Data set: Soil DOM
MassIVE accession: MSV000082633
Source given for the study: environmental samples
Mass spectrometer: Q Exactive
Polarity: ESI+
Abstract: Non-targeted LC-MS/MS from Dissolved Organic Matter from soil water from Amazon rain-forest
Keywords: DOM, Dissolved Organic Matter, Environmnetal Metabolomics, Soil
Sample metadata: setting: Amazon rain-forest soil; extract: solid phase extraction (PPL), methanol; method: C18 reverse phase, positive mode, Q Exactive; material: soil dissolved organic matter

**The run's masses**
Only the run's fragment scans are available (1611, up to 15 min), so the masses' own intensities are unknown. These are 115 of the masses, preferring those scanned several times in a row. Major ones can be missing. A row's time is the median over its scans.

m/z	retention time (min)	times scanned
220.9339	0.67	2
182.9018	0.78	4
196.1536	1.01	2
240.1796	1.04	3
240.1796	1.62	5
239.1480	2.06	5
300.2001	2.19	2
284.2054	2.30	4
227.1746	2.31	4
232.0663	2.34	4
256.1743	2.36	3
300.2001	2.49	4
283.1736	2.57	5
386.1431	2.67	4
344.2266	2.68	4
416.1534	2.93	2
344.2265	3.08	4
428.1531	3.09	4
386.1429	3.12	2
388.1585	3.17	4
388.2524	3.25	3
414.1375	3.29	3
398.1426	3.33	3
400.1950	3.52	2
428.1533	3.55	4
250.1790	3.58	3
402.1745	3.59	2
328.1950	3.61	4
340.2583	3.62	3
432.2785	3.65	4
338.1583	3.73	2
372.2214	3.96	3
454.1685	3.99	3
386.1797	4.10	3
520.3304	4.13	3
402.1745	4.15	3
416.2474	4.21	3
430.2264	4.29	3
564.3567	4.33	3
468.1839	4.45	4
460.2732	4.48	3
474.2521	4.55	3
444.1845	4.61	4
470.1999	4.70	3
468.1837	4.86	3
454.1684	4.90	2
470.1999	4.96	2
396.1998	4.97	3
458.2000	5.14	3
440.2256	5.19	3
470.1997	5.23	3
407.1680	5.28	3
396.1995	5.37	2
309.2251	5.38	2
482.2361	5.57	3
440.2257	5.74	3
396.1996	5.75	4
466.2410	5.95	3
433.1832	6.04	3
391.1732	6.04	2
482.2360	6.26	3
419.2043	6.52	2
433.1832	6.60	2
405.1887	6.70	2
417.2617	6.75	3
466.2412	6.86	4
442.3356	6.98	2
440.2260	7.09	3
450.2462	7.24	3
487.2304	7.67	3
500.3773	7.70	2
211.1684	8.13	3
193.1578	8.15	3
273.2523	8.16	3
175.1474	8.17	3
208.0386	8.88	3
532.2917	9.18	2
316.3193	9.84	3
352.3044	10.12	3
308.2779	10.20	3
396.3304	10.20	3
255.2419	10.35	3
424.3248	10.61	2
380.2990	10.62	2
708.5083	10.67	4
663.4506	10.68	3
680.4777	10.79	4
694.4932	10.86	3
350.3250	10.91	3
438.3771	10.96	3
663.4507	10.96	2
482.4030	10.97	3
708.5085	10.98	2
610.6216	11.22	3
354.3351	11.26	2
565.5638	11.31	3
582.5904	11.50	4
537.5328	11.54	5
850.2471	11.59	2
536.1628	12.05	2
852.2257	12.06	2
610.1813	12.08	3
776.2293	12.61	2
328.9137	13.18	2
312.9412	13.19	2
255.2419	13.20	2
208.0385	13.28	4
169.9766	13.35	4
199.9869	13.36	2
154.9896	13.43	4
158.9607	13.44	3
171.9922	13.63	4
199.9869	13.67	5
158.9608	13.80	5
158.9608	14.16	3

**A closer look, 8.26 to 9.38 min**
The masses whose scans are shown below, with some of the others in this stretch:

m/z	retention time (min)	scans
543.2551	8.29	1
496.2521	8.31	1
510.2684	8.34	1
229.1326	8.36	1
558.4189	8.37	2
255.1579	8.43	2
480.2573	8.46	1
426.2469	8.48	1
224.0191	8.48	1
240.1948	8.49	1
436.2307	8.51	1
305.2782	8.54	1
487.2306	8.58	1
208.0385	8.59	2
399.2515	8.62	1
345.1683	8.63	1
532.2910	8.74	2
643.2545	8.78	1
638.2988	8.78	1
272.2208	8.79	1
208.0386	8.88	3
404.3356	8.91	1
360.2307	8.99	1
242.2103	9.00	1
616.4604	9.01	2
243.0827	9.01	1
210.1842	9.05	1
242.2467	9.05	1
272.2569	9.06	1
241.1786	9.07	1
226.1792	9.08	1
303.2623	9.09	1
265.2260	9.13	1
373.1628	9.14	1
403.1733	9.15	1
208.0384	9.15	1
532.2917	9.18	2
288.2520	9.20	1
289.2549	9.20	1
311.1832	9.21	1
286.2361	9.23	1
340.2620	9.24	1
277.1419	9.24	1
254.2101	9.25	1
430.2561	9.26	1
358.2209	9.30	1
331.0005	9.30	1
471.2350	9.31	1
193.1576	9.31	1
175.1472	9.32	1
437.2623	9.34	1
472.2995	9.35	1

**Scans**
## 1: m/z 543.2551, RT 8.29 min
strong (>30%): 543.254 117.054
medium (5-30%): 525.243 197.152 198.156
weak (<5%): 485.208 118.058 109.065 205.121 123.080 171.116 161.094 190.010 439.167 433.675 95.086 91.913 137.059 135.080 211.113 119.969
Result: Losses from the precursor: H2O to 525.243. Low-mass fragments fit 171.116 C13H15+, 135.080 C9H11O+, 123.080 C8H11O+, 117.054 C5H9O3+, 109.065 C7H9O+, 95.086 C7H11+. Ranked ion formulas (unconfirmed): C29H36N4NaO5+, score 0.13.

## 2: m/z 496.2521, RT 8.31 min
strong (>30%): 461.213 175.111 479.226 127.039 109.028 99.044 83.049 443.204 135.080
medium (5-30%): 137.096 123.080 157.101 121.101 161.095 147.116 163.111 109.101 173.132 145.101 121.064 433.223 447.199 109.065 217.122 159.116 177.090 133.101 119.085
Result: Likely formula C25H34O9 ([M+NH4]+, ion C25H38NO9+). (p = 0.99).
Peak formulas, by exact mass: m/z 479.226 C25H35O9+ loss of NH3 | m/z 461.213 C25H33O8+ loss of H2O + NH3 | m/z 447.199 C24H31O8+ | m/z 443.204 C25H31O7+ loss of 2 H2O + NH3 | m/z 217.122 C14H17O2+ | m/z 177.090 C11H13O2+ | m/z 175.111 C12H15O+ | m/z 173.132 C13H17+ | m/z 163.111 C11H15O+ | m/z 161.095 C11H13O+ | m/z 159.116 C12H15+ | m/z 157.101 C12H13+ | m/z 147.116 C11H15+ | m/z 145.101 C11H13+ | m/z 137.096 C9H13O+ | m/z 135.080 C9H11O+ | m/z 133.101 C10H13+ | m/z 127.039 C6H7O3+ | m/z 123.080 C8H11O+ | m/z 121.101 C9H13+ | m/z 121.064 C8H9O+ | m/z 119.085 C9H11+ | m/z 109.101 C8H13+ | m/z 109.065 C7H9O+ | m/z 109.028 C6H5O2+ | m/z 99.044 C5H7O2+ | m/z 83.049 C5H7O+

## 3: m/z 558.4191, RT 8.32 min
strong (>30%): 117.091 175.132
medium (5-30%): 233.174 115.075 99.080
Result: [M+NH4]+ of C27H56O10; best candidate, uncertain: PPG (9), CC(O)COC(C)COC(C)COC(C)COC(C)COC(C)COC(C)COC(C)COC(C)CO. (p = 0.66).
Structure candidates for C27H56O10 [M+NH4]+, most likely first: PPG (9), CC(O)COC(C)COC(C)COC(C)COC(C)COC(C)COC(C)COC(C)COC(C)CO (66%) | something else (34%)
Peak formulas, by exact mass: m/z 233.174 C12H25O4+ | m/z 175.132 C9H19O3+ | m/z 117.091 C6H13O2+ | m/z 115.075 C6H11O2+ | m/z 99.080 C6H11O+

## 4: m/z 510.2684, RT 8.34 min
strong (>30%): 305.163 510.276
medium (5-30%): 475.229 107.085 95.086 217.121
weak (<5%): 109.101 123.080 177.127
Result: Low-mass fragments fit 107.085 C8H11+, 95.086 C7H11+.

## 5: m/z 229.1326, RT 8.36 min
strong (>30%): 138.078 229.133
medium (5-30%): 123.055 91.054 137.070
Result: Likely formula C14H16N2O ([M+H]+, ion C14H17N2O+). (p = 0.99).
Structure candidates for C14H16N2O [M+H]+, most likely first: 1-N-benzyl-4-methoxybenzene-1,2-diamine, COc1ccc(NCc2ccccc2)c(N)c1 (28%) | 1-N-benzyl-2-methoxybenzene-1,4-diamine, COc1cc(N)ccc1NCc1ccccc1 (6%) | 4-N-benzyl-2-methoxybenzene-1,4-diamine, COc1cc(NCc2ccccc2)ccc1N (5%) | 2-N-benzyl-4-methoxybenzene-1,2-diamine, COc1ccc(N)c(NCc2ccccc2)c1 (4%) | something else (57%)
Peak formulas, by exact mass: m/z 229.133 C14H17N2O+ (precursor) | m/z 138.078 C7H10N2O+• | m/z 137.070 C7H9N2O+ loss of C7H8 | m/z 123.055 C6H7N2O+ | m/z 91.054 C7H7+

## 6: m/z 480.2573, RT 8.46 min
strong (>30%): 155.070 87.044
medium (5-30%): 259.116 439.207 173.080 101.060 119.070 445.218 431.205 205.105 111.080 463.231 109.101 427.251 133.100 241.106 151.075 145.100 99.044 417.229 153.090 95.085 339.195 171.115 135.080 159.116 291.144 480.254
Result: Ion formula probably C25H38NO8+. A better scan would help confirm this. (p = 0.70).
Peak formulas, by exact mass: m/z 480.254 C25H38NO8+ (precursor) | m/z 463.231 C25H35O8+ loss of NH3 | m/z 431.205 C24H31O7+ | m/z 339.195 C22H27O3+ | m/z 259.116 C12H19O6+ | m/z 241.106 C12H17O5+ | m/z 205.105 C9H17O5+ | m/z 173.080 C8H13O4+ | m/z 171.115 C13H15+ | m/z 159.116 C12H15+ | m/z 155.070 C8H11O3+ | m/z 153.090 C9H13O2+ | m/z 151.075 C9H11O2+ | m/z 145.100 C11H13+ | m/z 135.080 C9H11O+ | m/z 133.100 C10H13+ | m/z 119.070 C5H11O3+ | m/z 111.080 C7H11O+ | m/z 109.101 C8H13+ | m/z 101.060 C5H9O2+ | m/z 99.044 C5H7O2+ | m/z 95.085 C7H11+ | m/z 87.044 C4H7O2+

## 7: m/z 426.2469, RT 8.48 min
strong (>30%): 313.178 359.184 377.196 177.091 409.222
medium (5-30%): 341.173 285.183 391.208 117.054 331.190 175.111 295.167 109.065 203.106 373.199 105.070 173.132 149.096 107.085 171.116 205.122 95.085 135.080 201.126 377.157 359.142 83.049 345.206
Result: Likely formula C22H32O7 ([M+NH4]+, ion C22H36NO7+). (p = 0.99).
Peak formulas, by exact mass: m/z 391.208 C22H31O6+ loss of H2O + NH3 | m/z 373.199 C22H29O5+ loss of 2 H2O + NH3 | m/z 359.184 C21H27O5+ | m/z 341.173 C21H25O4+ | m/z 331.190 C20H27O4+ | m/z 313.178 C20H25O3+ | m/z 295.167 C20H23O2+ | m/z 285.183 C19H25O2+ | m/z 205.122 C13H17O2+ | m/z 203.106 C13H15O2+ | m/z 201.126 C14H17O+ | m/z 177.091 C11H13O2+ | m/z 175.111 C12H15O+ | m/z 173.132 C13H17+ | m/z 171.116 C13H15+ | m/z 149.096 C10H13O+ | m/z 135.080 C9H11O+ | m/z 117.054 C5H9O3+ | m/z 109.065 C7H9O+ | m/z 107.085 C8H11+ | m/z 105.070 C8H9+ | m/z 95.085 C7H11+ | m/z 83.049 C5H7O+

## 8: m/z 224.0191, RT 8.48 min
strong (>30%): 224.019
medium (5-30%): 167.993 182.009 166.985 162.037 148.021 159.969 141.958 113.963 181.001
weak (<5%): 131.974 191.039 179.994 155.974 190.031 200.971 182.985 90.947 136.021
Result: Likely 1-(1,3-benzothiazol-2-ylsulfanyl)propan-2-one, CC(=O)CSc1nc2ccccc2s1 (C10H9NOS2, [M+H]+). (p = 0.74). Class: Benzothiazoles.
Structure candidates for C10H9NOS2 [M+H]+, most likely first: 1-(1,3-benzothiazol-2-ylsulfanyl)propan-2-one, CC(=O)CSc1nc2ccccc2s1 (74%) | something else (26%)
Peak formulas, by exact mass: m/z 224.019 C10H10NOS2+ (precursor) | m/z 191.039 C10H9NOS+• | m/z 190.031 C10H8NOS+ loss of H2S | m/z 182.009 C8H8NS2+ loss of C2H2O | m/z 181.001 C8H7NS2+• | m/z 179.994 C8H6NS2+ loss of C2H4O | m/z 167.993 C7H6NS2+ from *Sc1nc2ccccc2s1 | m/z 166.985 C7H5NS2+• | m/z 162.037 C9H8NS+ loss of CH2OS | m/z 148.021 C8H6NS+ loss of C2H4OS | m/z 136.021 C7H6NS+ from *c1nc2ccccc2s1

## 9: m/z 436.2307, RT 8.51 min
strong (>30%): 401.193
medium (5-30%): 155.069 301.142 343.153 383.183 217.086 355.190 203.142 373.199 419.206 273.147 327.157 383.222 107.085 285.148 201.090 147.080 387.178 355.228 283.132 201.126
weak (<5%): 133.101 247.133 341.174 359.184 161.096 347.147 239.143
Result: Likely formula C23H30O7 ([M+NH4]+, ion C23H34NO7+). (p = 0.98).
Structure candidates for C23H30O7 [M+NH4]+, most likely first: 10Z-isocitreoviridinol, COc1cc(=O)oc(C=CC=CC=CC2(C)OC3(C)C(C)OC(C)(C2O)C3O)c1C (8%) | Penicillstressol, COc1cc(=O)oc(C(O)C=CC=CC=C(C)C2OC3(C)C(C)OC2(C)C3O)c1C (3%) | something else (89%)
Peak formulas, by exact mass: m/z 419.206 C23H31O7+ loss of NH3 | m/z 387.178 C22H27O6+ | m/z 383.183 C23H27O5+ loss of 2 H2O + NH3 | m/z 373.199 C22H29O5+ loss of CH5NO2 | m/z 359.184 C21H27O5+ loss of C2H7NO2 | m/z 355.190 C22H27O4+ | m/z 347.147 C19H23O6+ loss of C4H11NO | m/z 343.153 C20H23O5+ | m/z 341.174 C21H25O4+ | m/z 327.157 C20H23O4+ | m/z 301.142 C18H21O4+ | m/z 285.148 C18H21O3+ | m/z 273.147 C17H21O3+ | m/z 247.133 C15H19O3+ | m/z 217.086 C13H13O3+ | m/z 203.142 C14H19O+ | m/z 201.126 C14H17O+ | m/z 201.090 C13H13O2+ | m/z 161.096 C11H13O+ | m/z 155.069 C8H11O3+ | m/z 147.080 C10H11O+ | m/z 133.101 C10H13+ | m/z 107.085 C8H11+

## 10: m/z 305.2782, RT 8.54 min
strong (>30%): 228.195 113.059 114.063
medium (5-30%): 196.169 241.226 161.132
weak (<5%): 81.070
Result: No confident match or formula.

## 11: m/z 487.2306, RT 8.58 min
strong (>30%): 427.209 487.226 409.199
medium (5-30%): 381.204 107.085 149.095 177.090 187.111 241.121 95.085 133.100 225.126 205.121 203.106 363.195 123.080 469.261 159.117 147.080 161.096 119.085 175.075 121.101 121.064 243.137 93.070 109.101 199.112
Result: The ion is C27H35O8+. (p = 1.00).
Peak formulas, by exact mass: m/z 487.226 C27H35O8+ (precursor) | m/z 427.209 C25H31O6+ loss of C2H4O2 | m/z 409.199 C25H29O5+ loss of C2H6O3 | m/z 381.204 C24H29O4+ | m/z 363.195 C24H27O3+ | m/z 243.137 C16H19O2+ | m/z 241.121 C16H17O2+ | m/z 225.126 C16H17O+ | m/z 205.121 C13H17O2+ | m/z 203.106 C13H15O2+ | m/z 199.112 C14H15O+ | m/z 187.111 C13H15O+ | m/z 177.090 C11H13O2+ | m/z 175.075 C11H11O2+ | m/z 161.096 C11H13O+ | m/z 159.117 C12H15+ | m/z 149.095 C10H13O+ | m/z 147.080 C10H11O+ | m/z 133.100 C10H13+ | m/z 123.080 C8H11O+ | m/z 121.101 C9H13+ | m/z 121.064 C8H9O+ | m/z 119.085 C9H11+ | m/z 109.101 C8H13+ | m/z 107.085 C8H11+ | m/z 95.085 C7H11+ | m/z 93.070 C7H9+

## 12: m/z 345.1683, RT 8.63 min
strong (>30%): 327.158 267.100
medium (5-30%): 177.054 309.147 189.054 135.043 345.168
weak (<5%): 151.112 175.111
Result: The ion is C20H25O5+. (p = 1.00). Class: Coumarins and derivatives.
Peak formulas, by exact mass: m/z 345.168 C20H25O5+ (precursor) | m/z 327.158 C20H23O4+ loss of H2O | m/z 309.147 C20H21O3+ loss of 2 H2O | m/z 267.100 C17H15O3+ | m/z 189.054 C11H9O3+ | m/z 177.054 C10H9O3+ | m/z 175.111 C12H15O+ | m/z 151.112 C10H15O+ | m/z 135.043 C8H7O2+

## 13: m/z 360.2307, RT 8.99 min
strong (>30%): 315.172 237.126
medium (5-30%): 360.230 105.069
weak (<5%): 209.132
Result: The ion is C25H30NO+. (p = 1.00).
Peak formulas, by exact mass: m/z 360.230 C25H30NO+ (precursor) | m/z 315.172 C23H23O+ loss of C2H7N | m/z 237.126 C17H17O+ | m/z 209.132 C16H17+ | m/z 105.069 C8H9+

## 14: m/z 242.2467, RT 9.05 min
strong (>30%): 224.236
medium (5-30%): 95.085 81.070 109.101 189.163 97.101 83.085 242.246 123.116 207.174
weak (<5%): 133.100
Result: Likely formula C15H31NO ([M+H]+, ion C15H32NO+). (p = 0.93).
Structure candidates for C15H31NO [M+H]+, most likely first: CCCCCCCCCCC=CCC(O)CN (in silico) (13%) | something else (87%)
Peak formulas, by exact mass: m/z 242.246 C15H32NO+ (precursor) | m/z 224.236 C15H30N+ loss of H2O | m/z 123.116 C9H15+ | m/z 109.101 C8H13+ | m/z 97.101 C7H13+ | m/z 95.085 C7H11+ | m/z 83.085 C6H11+ | m/z 81.070 C6H9+

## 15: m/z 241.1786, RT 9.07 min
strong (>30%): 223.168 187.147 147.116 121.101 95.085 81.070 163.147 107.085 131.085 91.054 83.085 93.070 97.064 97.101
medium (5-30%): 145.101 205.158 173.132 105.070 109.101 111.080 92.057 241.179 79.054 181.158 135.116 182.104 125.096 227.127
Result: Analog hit: ilicic acid | C=C(C(=O)O)C1CCC2(C)CCCC(C)(O)C2C1 | [M+H]+ | delta -12.0000 | -C. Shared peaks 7, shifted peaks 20. That gives C14H24O3 ([M+H]+). The link is tentative.
Peak formulas, by exact mass: m/z 241.179 C14H25O3+ (precursor) | m/z 223.168 C14H23O2+ loss of H2O | m/z 205.158 C14H21O+ loss of 2 H2O | m/z 187.147 C14H19+ loss of 3 H2O | m/z 173.132 C13H17+ | m/z 163.147 C12H19+ loss of C2H6O3 | m/z 147.116 C11H15+ | m/z 145.101 C11H13+ | m/z 135.116 C10H15+ | m/z 131.085 C10H11+ | m/z 125.096 C8H13O+ | m/z 121.101 C9H13+ | m/z 111.080 C7H11O+ | m/z 109.101 C8H13+ | m/z 107.085 C8H11+ | m/z 105.070 C8H9+ | m/z 97.101 C7H13+ | m/z 97.064 C6H9O+ | m/z 95.085 C7H11+ | m/z 93.070 C7H9+ | m/z 91.054 C7H7+ | m/z 83.085 C6H11+ | m/z 81.070 C6H9+ | m/z 79.054 C6H7+

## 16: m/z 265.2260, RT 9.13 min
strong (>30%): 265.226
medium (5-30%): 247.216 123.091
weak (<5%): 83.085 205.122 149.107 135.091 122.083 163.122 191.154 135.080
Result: Likely formula C16H28N2O ([M+H]+, ion C16H29N2O+). (p = 0.76).
Peak formulas, by exact mass: m/z 265.226 C16H29N2O+ (precursor) | m/z 247.216 C16H27N2+ loss of H2O | m/z 191.154 C12H19N2+ loss of C4H10O | m/z 163.122 C10H15N2+ | m/z 149.107 C9H13N2+ | m/z 135.091 C8H11N2+ | m/z 135.080 C9H11O+ | m/z 123.091 C7H11N2+ | m/z 83.085 C6H11+

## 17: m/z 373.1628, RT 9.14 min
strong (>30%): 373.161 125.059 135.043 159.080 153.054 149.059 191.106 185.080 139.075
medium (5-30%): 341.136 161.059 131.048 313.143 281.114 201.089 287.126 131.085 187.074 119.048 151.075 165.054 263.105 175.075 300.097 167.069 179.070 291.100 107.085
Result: Likely formula C21H24O6 ([M+H]+, ion C21H25O6+). (p = 0.86).
Structure candidates for C21H24O6 [M+H]+, most likely first: armenin-B, C=CCC12CC(OC)C(=O)C(OC)=C1OC(c1ccc3c(c1)OCO3)C2C (16%) | C=CCC12C=C(OC)C(=O)C(OC)(C(c3ccc4c(c3)OCO4)C1C)C2O (3%) | something else (81%)
Peak formulas, by exact mass: m/z 373.161 C21H25O6+ (precursor) | m/z 341.136 C20H21O5+ loss of CH4O | m/z 313.143 C19H21O4+ loss of C2H4O2 | m/z 291.100 C19H15O3+ | m/z 287.126 C17H19O4+ loss of C4H6O2 | m/z 263.105 C18H15O2+ | m/z 201.089 C13H13O2+ | m/z 191.106 C12H15O2+ | m/z 187.074 C12H11O2+ | m/z 185.080 C9H13O4+ | m/z 179.070 C10H11O3+ | m/z 175.075 C11H11O2+ | m/z 167.069 C9H11O3+ | m/z 165.054 C9H9O3+ | m/z 161.059 C10H9O2+ | m/z 159.080 C11H11O+ | m/z 153.054 C8H9O3+ | m/z 151.075 C9H11O2+ | m/z 149.059 C9H9O2+ | m/z 139.075 C8H11O2+ | m/z 135.043 C8H7O2+ | m/z 131.085 C10H11+ | m/z 131.048 C9H7O+ | m/z 125.059 C7H9O2+ | m/z 119.048 C8H7O+ | m/z 107.085 C8H11+

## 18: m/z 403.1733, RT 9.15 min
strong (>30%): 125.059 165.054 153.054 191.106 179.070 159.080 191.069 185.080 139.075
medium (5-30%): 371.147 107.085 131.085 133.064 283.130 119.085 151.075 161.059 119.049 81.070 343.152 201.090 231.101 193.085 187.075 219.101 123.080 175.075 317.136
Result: Level 3: C22H26O7 | [M+H]+ | C=CCC12CC(OC)C(=O)C(OC)=C1OC(c1cc(OC)c3c(c1)OCO3)C2C or isomer.
Peak formulas, by exact mass: m/z 371.147 C21H23O6+ loss of CH4O | m/z 343.152 C20H23O5+ loss of C2H4O2 | m/z 231.101 C14H15O3+ | m/z 219.101 C13H15O3+ | m/z 201.090 C13H13O2+ | m/z 193.085 C11H13O3+ | m/z 191.106 C12H15O2+ | m/z 191.069 C11H11O3+ | m/z 187.075 C12H11O2+ | m/z 185.080 C9H13O4+ | m/z 179.070 C10H11O3+ | m/z 175.075 C11H11O2+ | m/z 165.054 C9H9O3+ | m/z 161.059 C10H9O2+ | m/z 159.080 C11H11O+ | m/z 153.054 C8H9O3+ | m/z 151.075 C9H11O2+ | m/z 139.075 C8H11O2+ | m/z 133.064 C9H9O+ | m/z 131.085 C10H11+ | m/z 125.059 C7H9O2+ | m/z 119.049 C8H7O+ | m/z 107.085 C8H11+

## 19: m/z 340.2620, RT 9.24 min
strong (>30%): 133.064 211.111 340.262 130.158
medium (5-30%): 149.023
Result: Likely formula C23H33NO ([M+H]+, ion C23H34NO+). (p = 0.73).
Peak formulas, by exact mass: m/z 340.262 C23H34NO+ (precursor) | m/z 211.111 C15H15O+ | m/z 133.064 C9H9O+ | m/z 130.158 C8H20N+

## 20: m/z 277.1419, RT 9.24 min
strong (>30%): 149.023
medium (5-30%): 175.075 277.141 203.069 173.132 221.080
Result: The ion is C16H21O4+. (p = 1.00).
Peak formulas, by exact mass: m/z 277.141 C16H21O4+ (precursor) | m/z 221.080 C12H13O4+ loss of C4H8 | m/z 203.069 C12H11O3+ loss of C4H10O | m/z 175.075 C11H11O2+ | m/z 173.132 C13H17+ | m/z 149.023 C8H5O3+

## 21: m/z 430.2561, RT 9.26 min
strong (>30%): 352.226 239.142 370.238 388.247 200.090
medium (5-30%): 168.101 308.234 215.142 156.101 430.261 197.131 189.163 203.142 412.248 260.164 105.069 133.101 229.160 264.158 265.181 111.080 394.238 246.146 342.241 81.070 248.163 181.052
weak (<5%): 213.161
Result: The ion is C25H36NO5+. (p = 1.00).
Peak formulas, by exact mass: m/z 430.261 C25H36NO5+ (precursor) | m/z 412.248 C25H34NO4+ loss of H2O | m/z 388.247 C23H34NO4+ loss of C2H2O | m/z 352.226 C23H30NO2+ loss of C2H6O3 | m/z 342.241 C22H32NO2+ loss of C3H4O3 | m/z 308.234 C19H32O3+• | m/z 264.158 C15H22NO3+ | m/z 260.164 C16H22NO2+ | m/z 248.163 C15H22NO2+ | m/z 239.142 C17H19O+ | m/z 215.142 C15H19O+ | m/z 203.142 C14H19O+ | m/z 200.090 C9H14NO4+ | m/z 189.163 C14H21+ | m/z 168.101 C9H14NO2+ | m/z 156.101 C8H14NO2+ | m/z 133.101 C10H13+ | m/z 111.080 C7H11O+ | m/z 105.069 C8H9+ | m/z 81.070 C6H9+

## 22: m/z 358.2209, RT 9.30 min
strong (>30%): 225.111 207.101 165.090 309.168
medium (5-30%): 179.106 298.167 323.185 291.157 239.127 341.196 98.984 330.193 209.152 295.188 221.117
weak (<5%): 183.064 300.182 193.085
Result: Likely formula C18H28O6 ([M+NH4]+, ion C18H32NO6+). (p = 0.97).
Peak formulas, by exact mass: m/z 341.196 C18H29O6+ loss of NH3 | m/z 323.185 C18H27O5+ loss of H2O + NH3 | m/z 309.168 C17H25O5+ | m/z 295.188 C17H27O4+ loss of CH5NO2 | m/z 291.157 C17H23O4+ | m/z 239.127 C13H19O4+ | m/z 225.111 C12H17O4+ | m/z 209.152 C13H21O2+ | m/z 193.085 C11H13O3+ | m/z 183.064 C9H11O4+ | m/z 179.106 C11H15O2+ | m/z 165.090 C10H13O2+

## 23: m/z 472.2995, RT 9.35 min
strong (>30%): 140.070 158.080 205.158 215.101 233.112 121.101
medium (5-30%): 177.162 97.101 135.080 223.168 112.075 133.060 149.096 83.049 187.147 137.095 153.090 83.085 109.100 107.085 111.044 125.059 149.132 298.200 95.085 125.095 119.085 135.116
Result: Low-mass fragments fit 158.080 C7H12NO3+, 149.132 C11H17+, 149.096 C10H13O+, 140.070 C7H10NO2+, 137.095 C9H13O+, 135.116 C10H15+, 135.080 C9H11O+, 125.095 C8H13O+, 125.059 C7H9O2+, 121.101 C9H13+, 119.085 C9H11+, 112.075 C6H10NO+, 111.044 C6H7O2+, 109.100 C8H13+, 107.085 C8H11+, 97.101 C7H13+, 95.085 C7H11+, 83.085 C6H11+, 83.049 C5H7O+. Ranked ion formulas (unconfirmed): C23H42N3O7+, score 0.48.

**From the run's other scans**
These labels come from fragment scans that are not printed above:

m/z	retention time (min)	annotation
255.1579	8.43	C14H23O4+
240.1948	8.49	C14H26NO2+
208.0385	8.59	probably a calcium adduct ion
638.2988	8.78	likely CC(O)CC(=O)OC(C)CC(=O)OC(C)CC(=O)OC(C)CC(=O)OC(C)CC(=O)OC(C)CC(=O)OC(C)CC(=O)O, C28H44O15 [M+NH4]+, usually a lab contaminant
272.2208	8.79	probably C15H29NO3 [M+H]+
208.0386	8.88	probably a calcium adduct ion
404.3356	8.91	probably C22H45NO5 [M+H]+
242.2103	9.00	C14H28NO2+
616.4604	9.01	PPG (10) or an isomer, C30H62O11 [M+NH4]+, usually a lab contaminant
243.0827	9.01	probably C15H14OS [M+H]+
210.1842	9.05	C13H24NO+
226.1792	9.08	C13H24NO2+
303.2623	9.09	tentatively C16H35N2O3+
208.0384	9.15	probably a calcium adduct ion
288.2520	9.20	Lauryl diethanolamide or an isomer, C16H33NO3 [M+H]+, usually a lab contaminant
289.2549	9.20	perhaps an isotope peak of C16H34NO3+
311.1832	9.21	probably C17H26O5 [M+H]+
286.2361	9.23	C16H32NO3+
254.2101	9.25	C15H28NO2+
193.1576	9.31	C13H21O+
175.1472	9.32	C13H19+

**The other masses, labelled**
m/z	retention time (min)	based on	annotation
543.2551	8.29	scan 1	no label
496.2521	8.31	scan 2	probably C25H34O9 [M+NH4]+
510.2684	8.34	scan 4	no label
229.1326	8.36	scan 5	probably C14H16N2O [M+H]+
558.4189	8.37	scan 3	tentatively PPG (9), C27H56O10 [M+NH4]+, usually a lab contaminant
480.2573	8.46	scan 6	tentatively C25H38NO8+
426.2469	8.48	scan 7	probably C22H32O7 [M+NH4]+
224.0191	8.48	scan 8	likely 1-(1,3-benzothiazol-2-ylsulfanyl)propan-2-one, C10H9NOS2 [M+H]+, usually a lab contaminant
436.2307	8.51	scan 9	probably C23H30O7 [M+NH4]+
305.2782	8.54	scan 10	no label
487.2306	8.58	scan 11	C27H35O8+
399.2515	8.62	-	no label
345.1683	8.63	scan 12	C20H25O5+
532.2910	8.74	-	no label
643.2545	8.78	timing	probably [M+Na]+ of the molecule that gives 638.2988 (C28H44O15), usually a lab contaminant
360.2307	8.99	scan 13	C25H30NO+
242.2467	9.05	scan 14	probably C15H31NO [M+H]+
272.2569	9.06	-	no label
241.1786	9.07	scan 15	probably C14H24O3 [M+H]+
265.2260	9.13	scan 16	probably C16H28N2O [M+H]+
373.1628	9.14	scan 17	probably C21H24O6 [M+H]+
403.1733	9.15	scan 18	tentatively C=CCC12CC(OC)C(=O)C(OC)=C1OC(c1cc(OC)c3c(c1)OCO3)C2C or an isomer, C22H26O7 [M+H]+
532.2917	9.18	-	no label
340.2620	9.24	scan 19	probably C23H33NO [M+H]+
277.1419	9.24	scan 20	C16H21O4+
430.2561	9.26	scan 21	C25H36NO5+
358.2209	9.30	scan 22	probably C18H28O6 [M+NH4]+
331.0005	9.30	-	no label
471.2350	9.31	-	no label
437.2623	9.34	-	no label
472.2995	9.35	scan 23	no label

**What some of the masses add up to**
- At 8.78 min, 2 masses probably come from one molecule, likely CC(O)CC(=O)OC(C)CC(=O)OC(C)CC(=O)OC(C)CC(=O)OC(C)CC(=O)OC(C)CC(=O)OC(C)CC(=O)O (C28H44O15), usually a lab contaminant: 638.2988 [M+NH4]+ and 643.2545 [M+Na]+.